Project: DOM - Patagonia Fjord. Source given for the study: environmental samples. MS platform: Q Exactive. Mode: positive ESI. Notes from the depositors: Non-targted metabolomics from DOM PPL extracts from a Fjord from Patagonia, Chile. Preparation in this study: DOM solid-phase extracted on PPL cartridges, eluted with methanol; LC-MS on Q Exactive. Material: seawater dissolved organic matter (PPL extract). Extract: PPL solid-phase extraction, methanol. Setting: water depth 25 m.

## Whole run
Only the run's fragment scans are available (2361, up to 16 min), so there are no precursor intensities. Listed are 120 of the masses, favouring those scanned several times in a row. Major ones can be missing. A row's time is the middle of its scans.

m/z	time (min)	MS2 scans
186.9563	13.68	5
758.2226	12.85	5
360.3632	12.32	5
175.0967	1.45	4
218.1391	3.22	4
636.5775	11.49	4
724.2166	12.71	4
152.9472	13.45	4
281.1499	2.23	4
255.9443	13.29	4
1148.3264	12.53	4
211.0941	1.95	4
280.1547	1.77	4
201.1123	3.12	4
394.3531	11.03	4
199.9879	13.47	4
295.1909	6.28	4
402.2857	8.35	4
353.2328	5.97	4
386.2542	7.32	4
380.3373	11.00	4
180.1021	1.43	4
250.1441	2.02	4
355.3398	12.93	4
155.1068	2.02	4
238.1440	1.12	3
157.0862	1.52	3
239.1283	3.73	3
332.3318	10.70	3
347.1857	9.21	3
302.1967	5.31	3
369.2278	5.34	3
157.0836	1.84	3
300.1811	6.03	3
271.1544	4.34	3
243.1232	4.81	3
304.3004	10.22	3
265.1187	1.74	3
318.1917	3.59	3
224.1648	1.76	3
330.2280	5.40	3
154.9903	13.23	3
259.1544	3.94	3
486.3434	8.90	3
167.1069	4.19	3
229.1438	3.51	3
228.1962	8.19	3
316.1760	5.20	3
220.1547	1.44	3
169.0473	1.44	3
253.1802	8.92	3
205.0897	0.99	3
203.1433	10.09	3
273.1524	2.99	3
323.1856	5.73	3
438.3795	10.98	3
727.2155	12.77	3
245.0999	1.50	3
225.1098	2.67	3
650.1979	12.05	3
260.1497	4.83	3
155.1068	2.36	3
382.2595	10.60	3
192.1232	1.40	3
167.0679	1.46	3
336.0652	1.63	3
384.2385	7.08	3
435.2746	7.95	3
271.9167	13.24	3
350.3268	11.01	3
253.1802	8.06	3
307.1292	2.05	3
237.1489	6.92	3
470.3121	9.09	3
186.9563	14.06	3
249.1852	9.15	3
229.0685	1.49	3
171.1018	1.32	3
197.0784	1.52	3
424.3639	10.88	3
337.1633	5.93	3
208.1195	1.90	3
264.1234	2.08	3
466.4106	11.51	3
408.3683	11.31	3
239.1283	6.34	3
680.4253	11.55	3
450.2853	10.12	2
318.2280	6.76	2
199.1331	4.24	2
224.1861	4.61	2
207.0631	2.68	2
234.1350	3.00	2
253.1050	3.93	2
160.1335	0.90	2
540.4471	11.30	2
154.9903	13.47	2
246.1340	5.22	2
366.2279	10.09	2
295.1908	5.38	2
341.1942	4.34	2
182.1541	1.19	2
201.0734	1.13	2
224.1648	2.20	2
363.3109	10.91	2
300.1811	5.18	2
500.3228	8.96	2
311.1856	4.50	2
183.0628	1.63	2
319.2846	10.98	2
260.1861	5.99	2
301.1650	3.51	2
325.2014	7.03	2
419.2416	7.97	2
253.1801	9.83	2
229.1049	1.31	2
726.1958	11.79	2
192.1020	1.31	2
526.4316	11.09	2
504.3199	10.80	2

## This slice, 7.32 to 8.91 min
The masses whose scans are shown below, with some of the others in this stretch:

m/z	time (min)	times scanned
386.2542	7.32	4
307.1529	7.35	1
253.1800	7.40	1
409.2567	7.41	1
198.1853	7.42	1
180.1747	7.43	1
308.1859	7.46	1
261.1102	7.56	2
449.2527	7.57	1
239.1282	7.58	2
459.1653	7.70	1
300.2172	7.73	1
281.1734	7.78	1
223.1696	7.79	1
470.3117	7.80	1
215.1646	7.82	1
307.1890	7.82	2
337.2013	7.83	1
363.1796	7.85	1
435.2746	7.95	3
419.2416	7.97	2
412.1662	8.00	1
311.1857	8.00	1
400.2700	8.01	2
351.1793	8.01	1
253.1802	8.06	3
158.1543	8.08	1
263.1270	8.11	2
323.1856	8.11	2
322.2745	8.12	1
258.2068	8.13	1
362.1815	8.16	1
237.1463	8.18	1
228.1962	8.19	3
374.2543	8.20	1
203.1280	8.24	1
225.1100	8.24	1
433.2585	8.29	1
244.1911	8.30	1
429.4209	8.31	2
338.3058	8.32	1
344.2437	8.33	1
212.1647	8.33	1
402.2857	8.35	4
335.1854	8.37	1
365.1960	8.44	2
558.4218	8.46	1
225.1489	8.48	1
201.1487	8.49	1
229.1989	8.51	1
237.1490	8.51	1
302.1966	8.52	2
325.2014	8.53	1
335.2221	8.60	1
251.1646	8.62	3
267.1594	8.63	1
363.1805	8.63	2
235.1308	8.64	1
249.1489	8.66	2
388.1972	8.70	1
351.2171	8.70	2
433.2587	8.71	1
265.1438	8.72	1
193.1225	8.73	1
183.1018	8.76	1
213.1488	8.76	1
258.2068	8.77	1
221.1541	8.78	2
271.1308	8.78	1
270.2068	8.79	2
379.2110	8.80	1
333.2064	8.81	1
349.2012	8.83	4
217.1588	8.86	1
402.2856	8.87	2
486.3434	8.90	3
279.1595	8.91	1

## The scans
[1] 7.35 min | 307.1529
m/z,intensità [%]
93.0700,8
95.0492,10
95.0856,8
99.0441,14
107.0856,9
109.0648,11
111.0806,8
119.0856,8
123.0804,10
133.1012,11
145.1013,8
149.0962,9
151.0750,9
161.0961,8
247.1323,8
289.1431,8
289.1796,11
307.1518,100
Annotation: Likely formula C15H24O5 ([M+Na]+, ion C15H24NaO5+).
Peaks:
m/z 93.0700 C7H9+
m/z 95.0492 C6H7O+
m/z 95.0856 C7H11+
m/z 99.0441 C5H7O2+
m/z 107.0856 C8H11+
m/z 109.0648 C7H9O+
m/z 111.0806 C7H11O+
m/z 119.0856 C9H11+
m/z 145.1013 C11H13+
m/z 151.0750 C9H11O2+
m/z 161.0961 C11H13O+
m/z 247.1323 C15H19O3+
m/z 307.1518 precursor

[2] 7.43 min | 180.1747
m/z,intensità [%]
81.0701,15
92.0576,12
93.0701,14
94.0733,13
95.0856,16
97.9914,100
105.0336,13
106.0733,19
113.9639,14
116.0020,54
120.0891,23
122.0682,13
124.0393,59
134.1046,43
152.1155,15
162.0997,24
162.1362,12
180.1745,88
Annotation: The ion is C12H22N+. This scan alone may not settle the call. Some main peaks are unassigned, so the spectrum may be mixed.

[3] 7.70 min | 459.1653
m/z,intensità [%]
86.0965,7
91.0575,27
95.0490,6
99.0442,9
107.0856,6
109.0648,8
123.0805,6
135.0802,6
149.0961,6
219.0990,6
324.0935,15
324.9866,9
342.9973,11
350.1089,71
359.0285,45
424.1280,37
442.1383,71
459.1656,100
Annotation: Precursor loses NH3 to 442.1383, H2O + NH3 to 424.1280. Small ions: 109.0648 C7H9O+, 107.0856 C8H11+, 99.0442 C5H7O2+, 95.0490 C6H7O+, 86.0965 C5H12N+.

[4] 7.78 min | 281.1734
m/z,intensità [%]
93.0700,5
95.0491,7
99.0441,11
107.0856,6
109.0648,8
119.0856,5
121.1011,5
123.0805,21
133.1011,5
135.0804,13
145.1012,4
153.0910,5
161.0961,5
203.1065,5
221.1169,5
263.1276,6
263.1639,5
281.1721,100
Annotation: Small ions: 153.0910 C9H13O2+, 145.1012 C11H13+, 119.0856 C9H11+, 109.0648 C7H9O+, 107.0856 C8H11+, 99.0441 C5H7O2+, 95.0491 C6H7O+, 93.0700 C7H9+. Candidate ion formulas, none certain: C10H26N4O3P+, score 0.31.

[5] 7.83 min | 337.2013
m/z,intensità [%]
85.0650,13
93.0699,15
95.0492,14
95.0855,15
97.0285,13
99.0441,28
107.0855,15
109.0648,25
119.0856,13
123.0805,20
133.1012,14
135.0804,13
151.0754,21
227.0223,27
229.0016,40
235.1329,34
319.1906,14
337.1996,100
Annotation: The ion is C19H29O5+.
Peaks:
m/z 85.0650 C5H9O+
m/z 93.0699 C7H9+
m/z 95.0492 C6H7O+
m/z 95.0855 C7H11+
m/z 97.0285 C5H5O2+
m/z 99.0441 C5H7O2+
m/z 107.0855 C8H11+
m/z 109.0648 C7H9O+
m/z 119.0856 C9H11+
m/z 151.0754 C9H11O2+
m/z 235.1329 C14H19O3+
m/z 319.1906 C19H27O4+ (loss of H2O)
m/z 337.1996 precursor

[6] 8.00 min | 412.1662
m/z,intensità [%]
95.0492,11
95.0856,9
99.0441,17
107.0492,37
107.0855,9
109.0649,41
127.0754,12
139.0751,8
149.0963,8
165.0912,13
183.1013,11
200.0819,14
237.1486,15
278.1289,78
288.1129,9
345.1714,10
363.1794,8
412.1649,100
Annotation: [M+H]+ of C25H21N3O3; best candidate, uncertain: Coelenteramide, O=C(Cc1ccc(O)cc1)Nc1ncc(-c2ccc(O)cc2)nc1Cc1ccccc1. Class: Benzene and substituted derivatives.
Peaks:
m/z 95.0492 C6H7O+
m/z 95.0856 C7H11+
m/z 99.0441 C5H7O2+
m/z 107.0492 C7H7O+
m/z 107.0855 C8H11+
m/z 109.0649 C7H9O+
m/z 127.0754 C7H11O2+
m/z 139.0751 C8H11O2+
m/z 165.0912 C10H13O2+
m/z 200.0819 C11H10N3O+
m/z 278.1289 C17H16N3O+
m/z 288.1129 C18H14N3O+
m/z 412.1649 precursor
Candidates for C25H21N3O3 [M+H]+, with the chance of each:
Coelenteramide, O=C(Cc1ccc(O)cc1)Nc1ncc(-c2ccc(O)cc2)nc1Cc1ccccc1, p=0.61
O=C(Nc1ncc(-c2ccc(O)cc2)nc1Cc1ccccc1)C(O)c1ccccc1 (in silico), p=0.05
not listed, p=0.34

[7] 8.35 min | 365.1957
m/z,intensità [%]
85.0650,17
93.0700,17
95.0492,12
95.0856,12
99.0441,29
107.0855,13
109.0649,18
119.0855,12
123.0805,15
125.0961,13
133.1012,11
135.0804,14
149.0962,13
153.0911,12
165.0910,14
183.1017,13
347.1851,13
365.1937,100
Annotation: Precursor loses H2O to 347.1851. Candidate ion formulas, none certain: C20H29O6+, score 0.87. Top candidate: [M+H]+ of C20H28O6. Under C20H29O6+: assigned ions: 347.1851 C20H27O5+, 183.1017 C10H15O3+, 165.0910 C10H13O2+, 153.0911 C9H13O2+, 125.0961 C8H13O+, 119.0855 C9H11+, 109.0649 C7H9O+, 107.0855 C8H11+, 99.0441 C5H7O2+, 95.0856 C7H11+, 95.0492 C6H7O+, 93.0700 C7H9+, 85.0650 C5H9O+.

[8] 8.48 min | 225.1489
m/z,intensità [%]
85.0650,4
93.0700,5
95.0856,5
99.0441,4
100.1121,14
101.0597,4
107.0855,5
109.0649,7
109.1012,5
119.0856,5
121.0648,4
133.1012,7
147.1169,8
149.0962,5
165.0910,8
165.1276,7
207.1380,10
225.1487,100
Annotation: The ion is C13H21O3+.
Peaks:
m/z 85.0650 C5H9O+
m/z 93.0700 C7H9+
m/z 95.0856 C7H11+
m/z 99.0441 C5H7O2+
m/z 101.0597 C5H9O2+
m/z 107.0855 C8H11+
m/z 109.0649 C7H9O+
m/z 109.1012 C8H13+
m/z 119.0856 C9H11+
m/z 121.0648 C8H9O+
m/z 147.1169 C11H15+ (loss of C2H6O3)
m/z 165.0910 C10H13O2+ (loss of C3H8O)
m/z 165.1276 C11H17O+ (loss of C2H4O2)
m/z 207.1380 C13H19O2+ (loss of H2O)
m/z 225.1487 precursor

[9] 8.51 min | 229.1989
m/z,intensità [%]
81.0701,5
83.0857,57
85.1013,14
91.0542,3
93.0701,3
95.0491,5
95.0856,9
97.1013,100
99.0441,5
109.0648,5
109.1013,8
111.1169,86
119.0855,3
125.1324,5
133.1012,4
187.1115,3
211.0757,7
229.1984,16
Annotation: Ion formula probably C14H29S+.
Peaks:
m/z 81.0701 C6H9+
m/z 83.0857 C6H11+
m/z 85.1013 C6H13+
m/z 95.0856 C7H11+
m/z 97.1013 C7H13+
m/z 109.1013 C8H13+
m/z 111.1169 C8H15+
m/z 125.1324 C9H17+
m/z 229.1984 precursor

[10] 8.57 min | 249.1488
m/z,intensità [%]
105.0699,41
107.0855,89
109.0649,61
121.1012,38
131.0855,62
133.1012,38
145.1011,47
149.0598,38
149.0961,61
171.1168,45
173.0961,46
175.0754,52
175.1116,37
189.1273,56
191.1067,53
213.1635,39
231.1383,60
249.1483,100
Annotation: The ion is C15H21O3+.
Peaks:
m/z 105.0699 C8H9+
m/z 107.0855 C8H11+
m/z 109.0649 C7H9O+
m/z 131.0855 C10H11+
m/z 145.1011 C11H13+
m/z 149.0598 C9H9O2+
m/z 171.1168 C13H15+ (loss of C2H6O3)
m/z 173.0961 C12H13O+ (loss of C3H8O2)
m/z 175.0754 C11H11O2+ (loss of C4H10O)
m/z 175.1116 C12H15O+ (loss of C3H6O2)
m/z 189.1273 C13H17O+ (loss of C2H4O2)
m/z 191.1067 C12H15O2+ (loss of C3H6O)
m/z 231.1383 C15H19O2+ (loss of H2O)
m/z 249.1483 precursor

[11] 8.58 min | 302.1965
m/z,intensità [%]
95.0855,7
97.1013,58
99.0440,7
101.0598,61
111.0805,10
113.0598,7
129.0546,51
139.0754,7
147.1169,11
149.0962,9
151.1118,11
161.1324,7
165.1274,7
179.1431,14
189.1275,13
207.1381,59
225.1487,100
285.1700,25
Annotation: Likely formula C15H24O5 ([M+NH4]+, ion C15H28NO5+).
Peaks:
m/z 95.0855 C7H11+
m/z 97.1013 C7H13+
m/z 99.0440 C5H7O2+
m/z 101.0598 C5H9O2+
m/z 111.0805 C7H11O+
m/z 113.0598 C6H9O2+
m/z 129.0546 C6H9O3+
m/z 139.0754 C8H11O2+
m/z 147.1169 C11H15+
m/z 151.1118 C10H15O+
m/z 161.1324 C12H17+
m/z 165.1274 C11H17O+
m/z 179.1431 C12H19O+
m/z 189.1275 C13H17O+
m/z 207.1381 C13H19O2+
m/z 225.1487 C13H21O3+ (loss of C2H7NO2)
m/z 285.1700 C15H25O5+ (loss of NH3)

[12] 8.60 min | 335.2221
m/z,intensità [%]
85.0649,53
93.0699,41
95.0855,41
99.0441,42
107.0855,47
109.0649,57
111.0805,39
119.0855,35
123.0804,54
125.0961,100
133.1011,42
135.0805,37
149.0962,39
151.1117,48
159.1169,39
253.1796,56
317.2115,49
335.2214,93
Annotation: The ion is C20H31O4+.
Peaks:
m/z 85.0649 C5H9O+
m/z 93.0699 C7H9+
m/z 95.0855 C7H11+
m/z 99.0441 C5H7O2+
m/z 107.0855 C8H11+
m/z 109.0649 C7H9O+
m/z 111.0805 C7H11O+
m/z 119.0855 C9H11+
m/z 125.0961 C8H13O+
m/z 151.1117 C10H15O+
m/z 159.1169 C12H15+
m/z 253.1796 C15H25O3+ (loss of C5H6O)
m/z 317.2115 C20H29O3+ (loss of H2O)
m/z 335.2214 precursor

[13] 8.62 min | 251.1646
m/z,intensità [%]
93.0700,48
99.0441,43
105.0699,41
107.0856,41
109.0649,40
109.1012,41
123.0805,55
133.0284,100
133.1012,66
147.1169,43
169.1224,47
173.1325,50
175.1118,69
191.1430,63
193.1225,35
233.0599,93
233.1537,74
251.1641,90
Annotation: The ion is C15H23O3+.
Peaks:
m/z 93.0700 C7H9+
m/z 99.0441 C5H7O2+
m/z 105.0699 C8H9+
m/z 107.0856 C8H11+
m/z 109.0649 C7H9O+
m/z 109.1012 C8H13+
m/z 133.0284 C8H5O2+
m/z 147.1169 C11H15+
m/z 169.1224 C10H17O2+ (loss of C5H6O)
m/z 173.1325 C13H17+ (loss of C2H6O3)
m/z 175.1118 C12H15O+ (loss of C3H8O2)
m/z 191.1430 C13H19O+ (loss of C2H4O2)
m/z 193.1225 C12H17O2+ (loss of C3H6O)
m/z 233.1537 C15H21O2+ (loss of H2O)
m/z 251.1641 precursor

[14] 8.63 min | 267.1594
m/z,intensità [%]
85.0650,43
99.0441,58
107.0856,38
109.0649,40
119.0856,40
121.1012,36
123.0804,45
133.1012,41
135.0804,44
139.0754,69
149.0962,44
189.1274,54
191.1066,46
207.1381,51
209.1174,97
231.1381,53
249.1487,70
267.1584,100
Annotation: The ion is C15H23O4+.
Peaks:
m/z 85.0650 C5H9O+
m/z 99.0441 C5H7O2+
m/z 107.0856 C8H11+
m/z 109.0649 C7H9O+
m/z 119.0856 C9H11+
m/z 139.0754 C8H11O2+
m/z 189.1274 C13H17O+ (loss of C2H6O3)
m/z 191.1066 C12H15O2+ (loss of C3H8O2)
m/z 207.1381 C13H19O2+ (loss of C2H4O2)
m/z 209.1174 C12H17O3+ (loss of C3H6O)
m/z 231.1381 C15H19O2+ (loss of 2 H2O)
m/z 249.1487 C15H21O3+ (loss of H2O)
m/z 267.1584 precursor

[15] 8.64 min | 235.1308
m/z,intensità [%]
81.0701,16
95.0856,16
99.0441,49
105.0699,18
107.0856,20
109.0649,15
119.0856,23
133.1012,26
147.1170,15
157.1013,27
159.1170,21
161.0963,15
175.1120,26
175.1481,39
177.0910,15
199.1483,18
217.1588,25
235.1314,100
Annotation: Ion formula probably C12H20NaO3+.
Peaks:
m/z 81.0701 C6H9+
m/z 95.0856 C7H11+
m/z 99.0441 C5H7O2+
m/z 105.0699 C8H9+
m/z 107.0856 C8H11+
m/z 109.0649 C7H9O+
m/z 119.0856 C9H11+
m/z 147.1170 C11H15+
m/z 157.1013 C12H13+
m/z 159.1170 C12H15+
m/z 161.0963 C11H13O+
m/z 175.1120 C12H15O+
m/z 235.1314 precursor

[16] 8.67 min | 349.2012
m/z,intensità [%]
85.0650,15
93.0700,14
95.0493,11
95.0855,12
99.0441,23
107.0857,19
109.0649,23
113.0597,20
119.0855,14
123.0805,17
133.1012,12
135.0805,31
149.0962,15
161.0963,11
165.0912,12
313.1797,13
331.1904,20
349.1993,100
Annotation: The ion is C20H29O5+.
Peaks:
m/z 85.0650 C5H9O+
m/z 93.0700 C7H9+
m/z 95.0493 C6H7O+
m/z 95.0855 C7H11+
m/z 99.0441 C5H7O2+
m/z 107.0857 C8H11+
m/z 109.0649 C7H9O+
m/z 113.0597 C6H9O2+
m/z 119.0855 C9H11+
m/z 161.0963 C11H13O+
m/z 165.0912 C10H13O2+
m/z 313.1797 C20H25O3+ (loss of 2 H2O)
m/z 331.1904 C20H27O4+ (loss of H2O)
m/z 349.1993 precursor

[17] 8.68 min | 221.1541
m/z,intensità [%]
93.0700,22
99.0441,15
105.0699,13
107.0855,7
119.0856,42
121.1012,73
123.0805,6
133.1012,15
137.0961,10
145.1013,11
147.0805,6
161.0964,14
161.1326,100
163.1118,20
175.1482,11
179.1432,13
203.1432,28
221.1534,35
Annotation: The ion is C14H21O2+.
Peaks:
m/z 93.0700 C7H9+
m/z 99.0441 C5H7O2+
m/z 105.0699 C8H9+
m/z 107.0855 C8H11+
m/z 119.0856 C9H11+
m/z 137.0961 C9H13O+ (loss of C5H8O)
m/z 145.1013 C11H13+ (loss of C3H8O2)
m/z 147.0805 C10H11O+ (loss of C4H10O)
m/z 161.0964 C11H13O+ (loss of C3H8O)
m/z 161.1326 C12H17+ (loss of C2H4O2)
m/z 163.1118 C11H15O+ (loss of C3H6O)
m/z 175.1482 C13H19+ (loss of CH2O2)
m/z 179.1432 C12H19O+ (loss of C2H2O)
m/z 203.1432 C14H19O+ (loss of H2O)
m/z 221.1534 precursor

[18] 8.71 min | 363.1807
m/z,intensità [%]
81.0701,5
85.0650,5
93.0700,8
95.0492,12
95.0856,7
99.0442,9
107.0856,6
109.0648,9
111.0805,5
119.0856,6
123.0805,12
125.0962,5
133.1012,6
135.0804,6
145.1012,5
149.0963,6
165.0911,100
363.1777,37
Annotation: The ion is C20H27O6+.
Peaks:
m/z 81.0701 C6H9+
m/z 85.0650 C5H9O+
m/z 93.0700 C7H9+
m/z 95.0492 C6H7O+
m/z 95.0856 C7H11+
m/z 99.0442 C5H7O2+
m/z 107.0856 C8H11+
m/z 109.0648 C7H9O+
m/z 111.0805 C7H11O+
m/z 119.0856 C9H11+
m/z 125.0962 C8H13O+
m/z 145.1012 C11H13+
m/z 165.0911 C10H13O2+
m/z 363.1777 precursor

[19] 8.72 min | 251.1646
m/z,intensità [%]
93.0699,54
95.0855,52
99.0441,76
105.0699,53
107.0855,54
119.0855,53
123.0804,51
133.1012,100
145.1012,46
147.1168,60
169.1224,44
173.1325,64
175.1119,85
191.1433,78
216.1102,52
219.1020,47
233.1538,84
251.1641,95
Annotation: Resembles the [M+H-H2O]+ spectrum of 5-hydroxyculmorin (CC1(C)C(O)CCC2(C)C3C(O)CC2(C)C(O)C31, m/z 237.1849); the precursor differs by +O -H2. Ion formula C15H23O3+. The formula is firmer than the structure.
Peaks:
m/z 93.0699 C7H9+
m/z 95.0855 C7H11+
m/z 99.0441 C5H7O2+
m/z 105.0699 C8H9+
m/z 107.0855 C8H11+
m/z 119.0855 C9H11+
m/z 145.1012 C11H13+
m/z 147.1168 C11H15+
m/z 173.1325 C13H17+ (loss of C2H6O3)
m/z 175.1119 C12H15O+ (loss of C3H8O2)
m/z 191.1433 C13H19O+ (loss of C2H4O2)
m/z 233.1538 C15H21O2+ (loss of H2O)
m/z 251.1641 precursor

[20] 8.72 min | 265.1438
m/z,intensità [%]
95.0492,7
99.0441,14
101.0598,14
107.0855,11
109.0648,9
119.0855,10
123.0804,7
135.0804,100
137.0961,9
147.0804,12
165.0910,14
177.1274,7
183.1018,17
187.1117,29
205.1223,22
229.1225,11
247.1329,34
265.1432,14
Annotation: The ion is C15H21O4+.
Peaks:
m/z 95.0492 C6H7O+
m/z 99.0441 C5H7O2+
m/z 101.0598 C5H9O2+
m/z 107.0855 C8H11+
m/z 109.0648 C7H9O+
m/z 119.0855 C9H11+
m/z 137.0961 C9H13O+
m/z 147.0804 C10H11O+
m/z 165.0910 C10H13O2+
m/z 177.1274 C12H17O+ (loss of C3H4O3)
m/z 183.1018 C10H15O3+ (loss of C5H6O)
m/z 187.1117 C13H15O+ (loss of C2H6O3)
m/z 205.1223 C13H17O2+ (loss of C2H4O2)
m/z 229.1225 C15H17O2+ (loss of 2 H2O)
m/z 247.1329 C15H19O3+ (loss of H2O)
m/z 265.1432 precursor

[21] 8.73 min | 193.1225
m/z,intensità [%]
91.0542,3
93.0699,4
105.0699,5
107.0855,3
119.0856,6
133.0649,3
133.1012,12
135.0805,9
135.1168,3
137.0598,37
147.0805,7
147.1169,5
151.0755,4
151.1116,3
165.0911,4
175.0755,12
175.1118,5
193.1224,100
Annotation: The ion is C12H17O2+.
Peaks:
m/z 91.0542 C7H7+
m/z 93.0699 C7H9+
m/z 105.0699 C8H9+ (loss of C4H8O2)
m/z 107.0855 C8H11+ (loss of C4H6O2)
m/z 119.0856 C9H11+ (loss of C3H6O2)
m/z 133.0649 C9H9O+ (loss of C3H8O)
m/z 135.1168 C10H15+ (loss of C2H2O2)
m/z 137.0598 C8H9O2+ (loss of C4H8)
m/z 147.0805 C10H11O+ (loss of C2H6O)
m/z 147.1169 C11H15+ (loss of CH2O2)
m/z 151.0755 C9H11O2+ (loss of C3H6)
m/z 151.1116 C10H15O+ (loss of C2H2O)
m/z 165.0911 C10H13O2+ (loss of C2H4)
m/z 175.1118 C12H15O+ (loss of H2O)
m/z 193.1224 precursor

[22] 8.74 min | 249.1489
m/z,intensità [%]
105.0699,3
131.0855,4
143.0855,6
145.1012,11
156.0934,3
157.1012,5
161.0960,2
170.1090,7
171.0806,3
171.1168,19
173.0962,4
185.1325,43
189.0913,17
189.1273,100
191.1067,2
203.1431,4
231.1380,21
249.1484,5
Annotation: The ion is C15H21O3+.
Peaks:
m/z 143.0855 C11H11+
m/z 145.1012 C11H13+
m/z 157.1012 C12H13+ (loss of C3H8O3)
m/z 171.1168 C13H15+ (loss of C2H6O3)
m/z 185.1325 C14H17+ (loss of CH2O2 + H2O)
m/z 189.0913 C12H13O2+ (loss of C3H8O)
m/z 189.1273 C13H17O+ (loss of C2H4O2)
m/z 231.1380 C15H19O2+ (loss of H2O)
m/z 249.1484 precursor

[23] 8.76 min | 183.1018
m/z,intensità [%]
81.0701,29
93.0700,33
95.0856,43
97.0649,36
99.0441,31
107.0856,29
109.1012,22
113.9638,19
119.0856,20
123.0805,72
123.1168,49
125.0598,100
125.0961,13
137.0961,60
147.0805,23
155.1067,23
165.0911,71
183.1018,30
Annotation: The ion is C10H15O3+.
Peaks:
m/z 81.0701 C6H9+
m/z 93.0700 C7H9+ (loss of C3H6O3)
m/z 95.0856 C7H11+ (loss of C3H4O3)
m/z 97.0649 C6H9O+ (loss of C4H6O2)
m/z 99.0441 C5H7O2+ (loss of C5H8O)
m/z 107.0856 C8H11+ (loss of C2H4O3)
m/z 109.1012 C8H13+ (loss of C2H2O3)
m/z 119.0856 C9H11+ (loss of CH2O2 + H2O)
m/z 125.0598 C7H9O2+ (loss of C3H6O)
m/z 125.0961 C8H13O+ (loss of C2H2O2)
m/z 137.0961 C9H13O+ (loss of CH2O2)
m/z 147.0805 C10H11O+ (loss of 2 H2O)
m/z 155.1067 C9H15O2+ (loss of CO)
m/z 165.0911 C10H13O2+ (loss of H2O)
m/z 183.1018 precursor

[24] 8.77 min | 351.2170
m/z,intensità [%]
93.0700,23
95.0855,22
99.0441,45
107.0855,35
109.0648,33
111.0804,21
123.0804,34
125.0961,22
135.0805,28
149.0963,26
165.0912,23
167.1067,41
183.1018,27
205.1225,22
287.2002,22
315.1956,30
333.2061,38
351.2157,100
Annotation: The ion is C20H31O5+.
Peaks:
m/z 93.0700 C7H9+
m/z 95.0855 C7H11+
m/z 99.0441 C5H7O2+
m/z 107.0855 C8H11+
m/z 109.0648 C7H9O+
m/z 111.0804 C7H11O+
m/z 125.0961 C8H13O+
m/z 165.0912 C10H13O2+
m/z 167.1067 C10H15O2+
m/z 183.1018 C10H15O3+
m/z 205.1225 C13H17O2+
m/z 287.2002 C19H27O2+ (loss of CH2O2 + H2O)
m/z 315.1956 C20H27O3+ (loss of 2 H2O)
m/z 333.2061 C20H29O4+ (loss of H2O)
m/z 351.2157 precursor

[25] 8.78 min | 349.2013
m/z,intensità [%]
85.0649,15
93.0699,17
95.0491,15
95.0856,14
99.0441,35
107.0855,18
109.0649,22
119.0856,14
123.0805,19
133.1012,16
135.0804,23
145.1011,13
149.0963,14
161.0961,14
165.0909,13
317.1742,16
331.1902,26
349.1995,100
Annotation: The ion is C20H29O5+.
Peaks:
m/z 85.0649 C5H9O+
m/z 93.0699 C7H9+
m/z 95.0491 C6H7O+
m/z 95.0856 C7H11+
m/z 99.0441 C5H7O2+
m/z 107.0855 C8H11+
m/z 109.0649 C7H9O+
m/z 119.0856 C9H11+
m/z 145.1011 C11H13+
m/z 161.0961 C11H13O+
m/z 165.0909 C10H13O2+
m/z 317.1742 C19H25O4+ (loss of CH4O)
m/z 331.1902 C20H27O4+ (loss of H2O)
m/z 349.1995 precursor

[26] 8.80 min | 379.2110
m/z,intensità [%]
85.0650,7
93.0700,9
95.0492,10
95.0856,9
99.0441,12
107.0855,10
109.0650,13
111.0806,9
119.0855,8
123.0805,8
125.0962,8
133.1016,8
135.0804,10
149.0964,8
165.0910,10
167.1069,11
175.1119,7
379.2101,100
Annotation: Likely formula C21H30O6 ([M+H]+, ion C21H31O6+).
Peaks:
m/z 85.0650 C5H9O+
m/z 93.0700 C7H9+
m/z 95.0492 C6H7O+
m/z 95.0856 C7H11+
m/z 99.0441 C5H7O2+
m/z 107.0855 C8H11+
m/z 109.0650 C7H9O+
m/z 111.0806 C7H11O+
m/z 119.0855 C9H11+
m/z 125.0962 C8H13O+
m/z 165.0910 C10H13O2+
m/z 167.1069 C10H15O2+
m/z 175.1119 C12H15O+
m/z 379.2101 precursor

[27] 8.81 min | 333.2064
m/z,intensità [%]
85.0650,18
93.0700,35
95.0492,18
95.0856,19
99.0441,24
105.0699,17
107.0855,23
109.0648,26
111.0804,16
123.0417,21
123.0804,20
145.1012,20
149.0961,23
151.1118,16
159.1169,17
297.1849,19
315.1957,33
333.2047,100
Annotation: The ion is C20H29O4+.
Peaks:
m/z 85.0650 C5H9O+
m/z 93.0700 C7H9+
m/z 95.0492 C6H7O+
m/z 95.0856 C7H11+
m/z 99.0441 C5H7O2+
m/z 105.0699 C8H9+
m/z 107.0855 C8H11+
m/z 109.0648 C7H9O+
m/z 111.0804 C7H11O+
m/z 145.1012 C11H13+
m/z 151.1118 C10H15O+
m/z 159.1169 C12H15+
m/z 297.1849 C20H25O2+ (loss of 2 H2O)
m/z 315.1957 C20H27O3+ (loss of H2O)
m/z 333.2047 precursor

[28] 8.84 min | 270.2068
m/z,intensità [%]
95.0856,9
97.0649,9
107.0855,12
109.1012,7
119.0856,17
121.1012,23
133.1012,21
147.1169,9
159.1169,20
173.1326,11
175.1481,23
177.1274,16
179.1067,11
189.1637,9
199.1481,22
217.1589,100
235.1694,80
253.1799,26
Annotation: Likely formula C15H24O3 ([M+NH4]+, ion C15H28NO3+).
Peaks:
m/z 95.0856 C7H11+
m/z 97.0649 C6H9O+
m/z 107.0855 C8H11+
m/z 109.1012 C8H13+
m/z 119.0856 C9H11+
m/z 147.1169 C11H15+
m/z 159.1169 C12H15+
m/z 173.1326 C13H17+
m/z 175.1481 C13H19+
m/z 177.1274 C12H17O+
m/z 189.1637 C14H21+
m/z 199.1481 C15H19+
m/z 217.1589 C15H21O+ (loss of 2 H2O + NH3)
m/z 235.1694 C15H23O2+ (loss of H2O + NH3)
m/z 253.1799 C15H25O3+ (loss of NH3)

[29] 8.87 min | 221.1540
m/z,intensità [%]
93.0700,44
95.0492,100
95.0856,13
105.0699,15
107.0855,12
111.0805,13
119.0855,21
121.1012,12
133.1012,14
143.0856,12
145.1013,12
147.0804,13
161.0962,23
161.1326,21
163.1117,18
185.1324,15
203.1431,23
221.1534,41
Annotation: The ion is C14H21O2+.
Peaks:
m/z 93.0700 C7H9+
m/z 95.0492 C6H7O+
m/z 95.0856 C7H11+
m/z 105.0699 C8H9+
m/z 107.0855 C8H11+
m/z 111.0805 C7H11O+
m/z 119.0855 C9H11+
m/z 143.0856 C11H11+
m/z 145.1013 C11H13+ (loss of C3H8O2)
m/z 147.0804 C10H11O+ (loss of C4H10O)
m/z 161.0962 C11H13O+ (loss of C3H8O)
m/z 161.1326 C12H17+ (loss of C2H4O2)
m/z 163.1117 C11H15O+ (loss of C3H6O)
m/z 185.1324 C14H17+ (loss of 2 H2O)
m/z 203.1431 C14H19O+ (loss of H2O)
m/z 221.1534 precursor

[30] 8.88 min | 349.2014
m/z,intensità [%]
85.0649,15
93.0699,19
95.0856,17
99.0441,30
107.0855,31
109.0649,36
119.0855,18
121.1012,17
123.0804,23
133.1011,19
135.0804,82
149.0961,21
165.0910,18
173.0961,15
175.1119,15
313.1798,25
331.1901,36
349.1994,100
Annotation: The ion is C20H29O5+.
Peaks:
m/z 85.0649 C5H9O+
m/z 93.0699 C7H9+
m/z 95.0856 C7H11+
m/z 99.0441 C5H7O2+
m/z 107.0855 C8H11+
m/z 109.0649 C7H9O+
m/z 119.0855 C9H11+
m/z 165.0910 C10H13O2+
m/z 173.0961 C12H13O+
m/z 175.1119 C12H15O+
m/z 313.1798 C20H25O3+ (loss of 2 H2O)
m/z 331.1901 C20H27O4+ (loss of H2O)
m/z 349.1994 precursor

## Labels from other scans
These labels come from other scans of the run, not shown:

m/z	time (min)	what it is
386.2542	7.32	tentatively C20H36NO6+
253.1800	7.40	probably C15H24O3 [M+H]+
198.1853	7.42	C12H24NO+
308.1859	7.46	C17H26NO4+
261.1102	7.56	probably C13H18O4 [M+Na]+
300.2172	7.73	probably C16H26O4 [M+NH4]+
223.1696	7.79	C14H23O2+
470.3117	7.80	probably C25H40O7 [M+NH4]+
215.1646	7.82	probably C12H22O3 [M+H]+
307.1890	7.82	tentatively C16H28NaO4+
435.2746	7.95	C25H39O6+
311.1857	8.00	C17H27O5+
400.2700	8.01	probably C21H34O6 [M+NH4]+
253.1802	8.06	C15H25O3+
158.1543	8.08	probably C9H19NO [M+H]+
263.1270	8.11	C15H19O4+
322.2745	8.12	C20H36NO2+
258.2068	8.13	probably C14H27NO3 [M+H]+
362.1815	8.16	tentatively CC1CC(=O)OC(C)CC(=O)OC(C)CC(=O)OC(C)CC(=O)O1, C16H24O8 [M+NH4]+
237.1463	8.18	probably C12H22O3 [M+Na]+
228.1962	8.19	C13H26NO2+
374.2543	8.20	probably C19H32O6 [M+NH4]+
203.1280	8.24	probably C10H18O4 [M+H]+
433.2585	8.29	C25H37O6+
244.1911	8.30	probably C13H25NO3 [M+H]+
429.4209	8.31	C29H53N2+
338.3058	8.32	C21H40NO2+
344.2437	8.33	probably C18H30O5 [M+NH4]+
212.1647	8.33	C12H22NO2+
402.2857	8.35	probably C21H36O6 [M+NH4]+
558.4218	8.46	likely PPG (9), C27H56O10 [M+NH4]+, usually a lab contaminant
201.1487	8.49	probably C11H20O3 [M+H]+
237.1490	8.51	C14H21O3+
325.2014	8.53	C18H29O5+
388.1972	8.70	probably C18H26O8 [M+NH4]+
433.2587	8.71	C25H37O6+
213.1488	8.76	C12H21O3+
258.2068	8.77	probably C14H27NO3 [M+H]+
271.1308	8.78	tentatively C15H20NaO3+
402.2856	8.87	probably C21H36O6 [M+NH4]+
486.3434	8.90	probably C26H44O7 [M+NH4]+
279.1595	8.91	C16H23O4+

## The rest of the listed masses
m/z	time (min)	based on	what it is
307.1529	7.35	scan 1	probably C15H24O5 [M+Na]+
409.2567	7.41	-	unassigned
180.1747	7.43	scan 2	probably C12H22N+ (the spectrum may be mixed)
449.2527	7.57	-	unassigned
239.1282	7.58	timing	probably [M+H]+ of the molecule that gives 261.1102 (C13H18O4)
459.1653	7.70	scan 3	unassigned
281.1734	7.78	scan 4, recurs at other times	unassigned (perhaps background, or a peak's tail)
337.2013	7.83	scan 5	C19H29O5+
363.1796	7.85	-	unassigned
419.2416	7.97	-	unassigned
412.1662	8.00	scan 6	tentatively Coelenteramide, C25H21N3O3 [M+H]+
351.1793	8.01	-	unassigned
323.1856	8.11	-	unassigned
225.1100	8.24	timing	probably [M+Na]+ of the molecule that gives 203.1280 (C10H18O4)
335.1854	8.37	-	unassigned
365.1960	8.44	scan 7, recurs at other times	unassigned (perhaps background, or a peak's tail)
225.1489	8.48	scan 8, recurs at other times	C13H21O3+ (perhaps background, or a peak's tail)
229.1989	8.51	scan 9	tentatively C14H29S+
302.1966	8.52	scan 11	probably C15H24O5 [M+NH4]+
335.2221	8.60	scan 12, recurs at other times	C20H31O4+ (perhaps background, or a peak's tail)
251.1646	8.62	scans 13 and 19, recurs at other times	C15H23O3+ (perhaps background, or a peak's tail)
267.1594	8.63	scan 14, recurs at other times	C15H23O4+ (perhaps background, or a peak's tail)
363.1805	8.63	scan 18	C20H27O6+
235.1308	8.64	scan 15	tentatively C12H20NaO3+
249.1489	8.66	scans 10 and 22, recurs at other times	C15H21O3+ (perhaps background, or a peak's tail)
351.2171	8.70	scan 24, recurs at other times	C20H31O5+ (perhaps background, or a peak's tail)
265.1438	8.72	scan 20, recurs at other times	C15H21O4+ (perhaps background, or a peak's tail)
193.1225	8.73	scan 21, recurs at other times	C12H17O2+ (perhaps background, or a peak's tail)
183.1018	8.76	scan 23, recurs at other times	C10H15O3+ (perhaps background, or a peak's tail)
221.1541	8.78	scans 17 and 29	C14H21O2+
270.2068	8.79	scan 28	probably C15H24O3 [M+NH4]+
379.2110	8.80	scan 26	probably C21H30O6 [M+H]+
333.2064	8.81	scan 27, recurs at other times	C20H29O4+ (perhaps background, or a peak's tail)
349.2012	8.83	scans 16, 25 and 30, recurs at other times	C20H29O5+ (perhaps background, or a peak's tail)
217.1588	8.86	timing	probably [M+H-2H2O]+ of the molecule that gives 270.2068 (C15H24O3)

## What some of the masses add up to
- At 7.56 min, 2 masses probably come from one molecule, C13H18O4: 261.1102 [M+Na]+ and 239.1282 [M+H]+.
- At 8.24 min, 2 masses probably come from one molecule, C10H18O4: 203.1280 [M+H]+ and 225.1100 [M+Na]+.
- At 8.79 min, 2 masses probably come from one molecule, C15H24O3: 270.2068 [M+NH4]+ and 217.1588 [M+H-2H2O]+.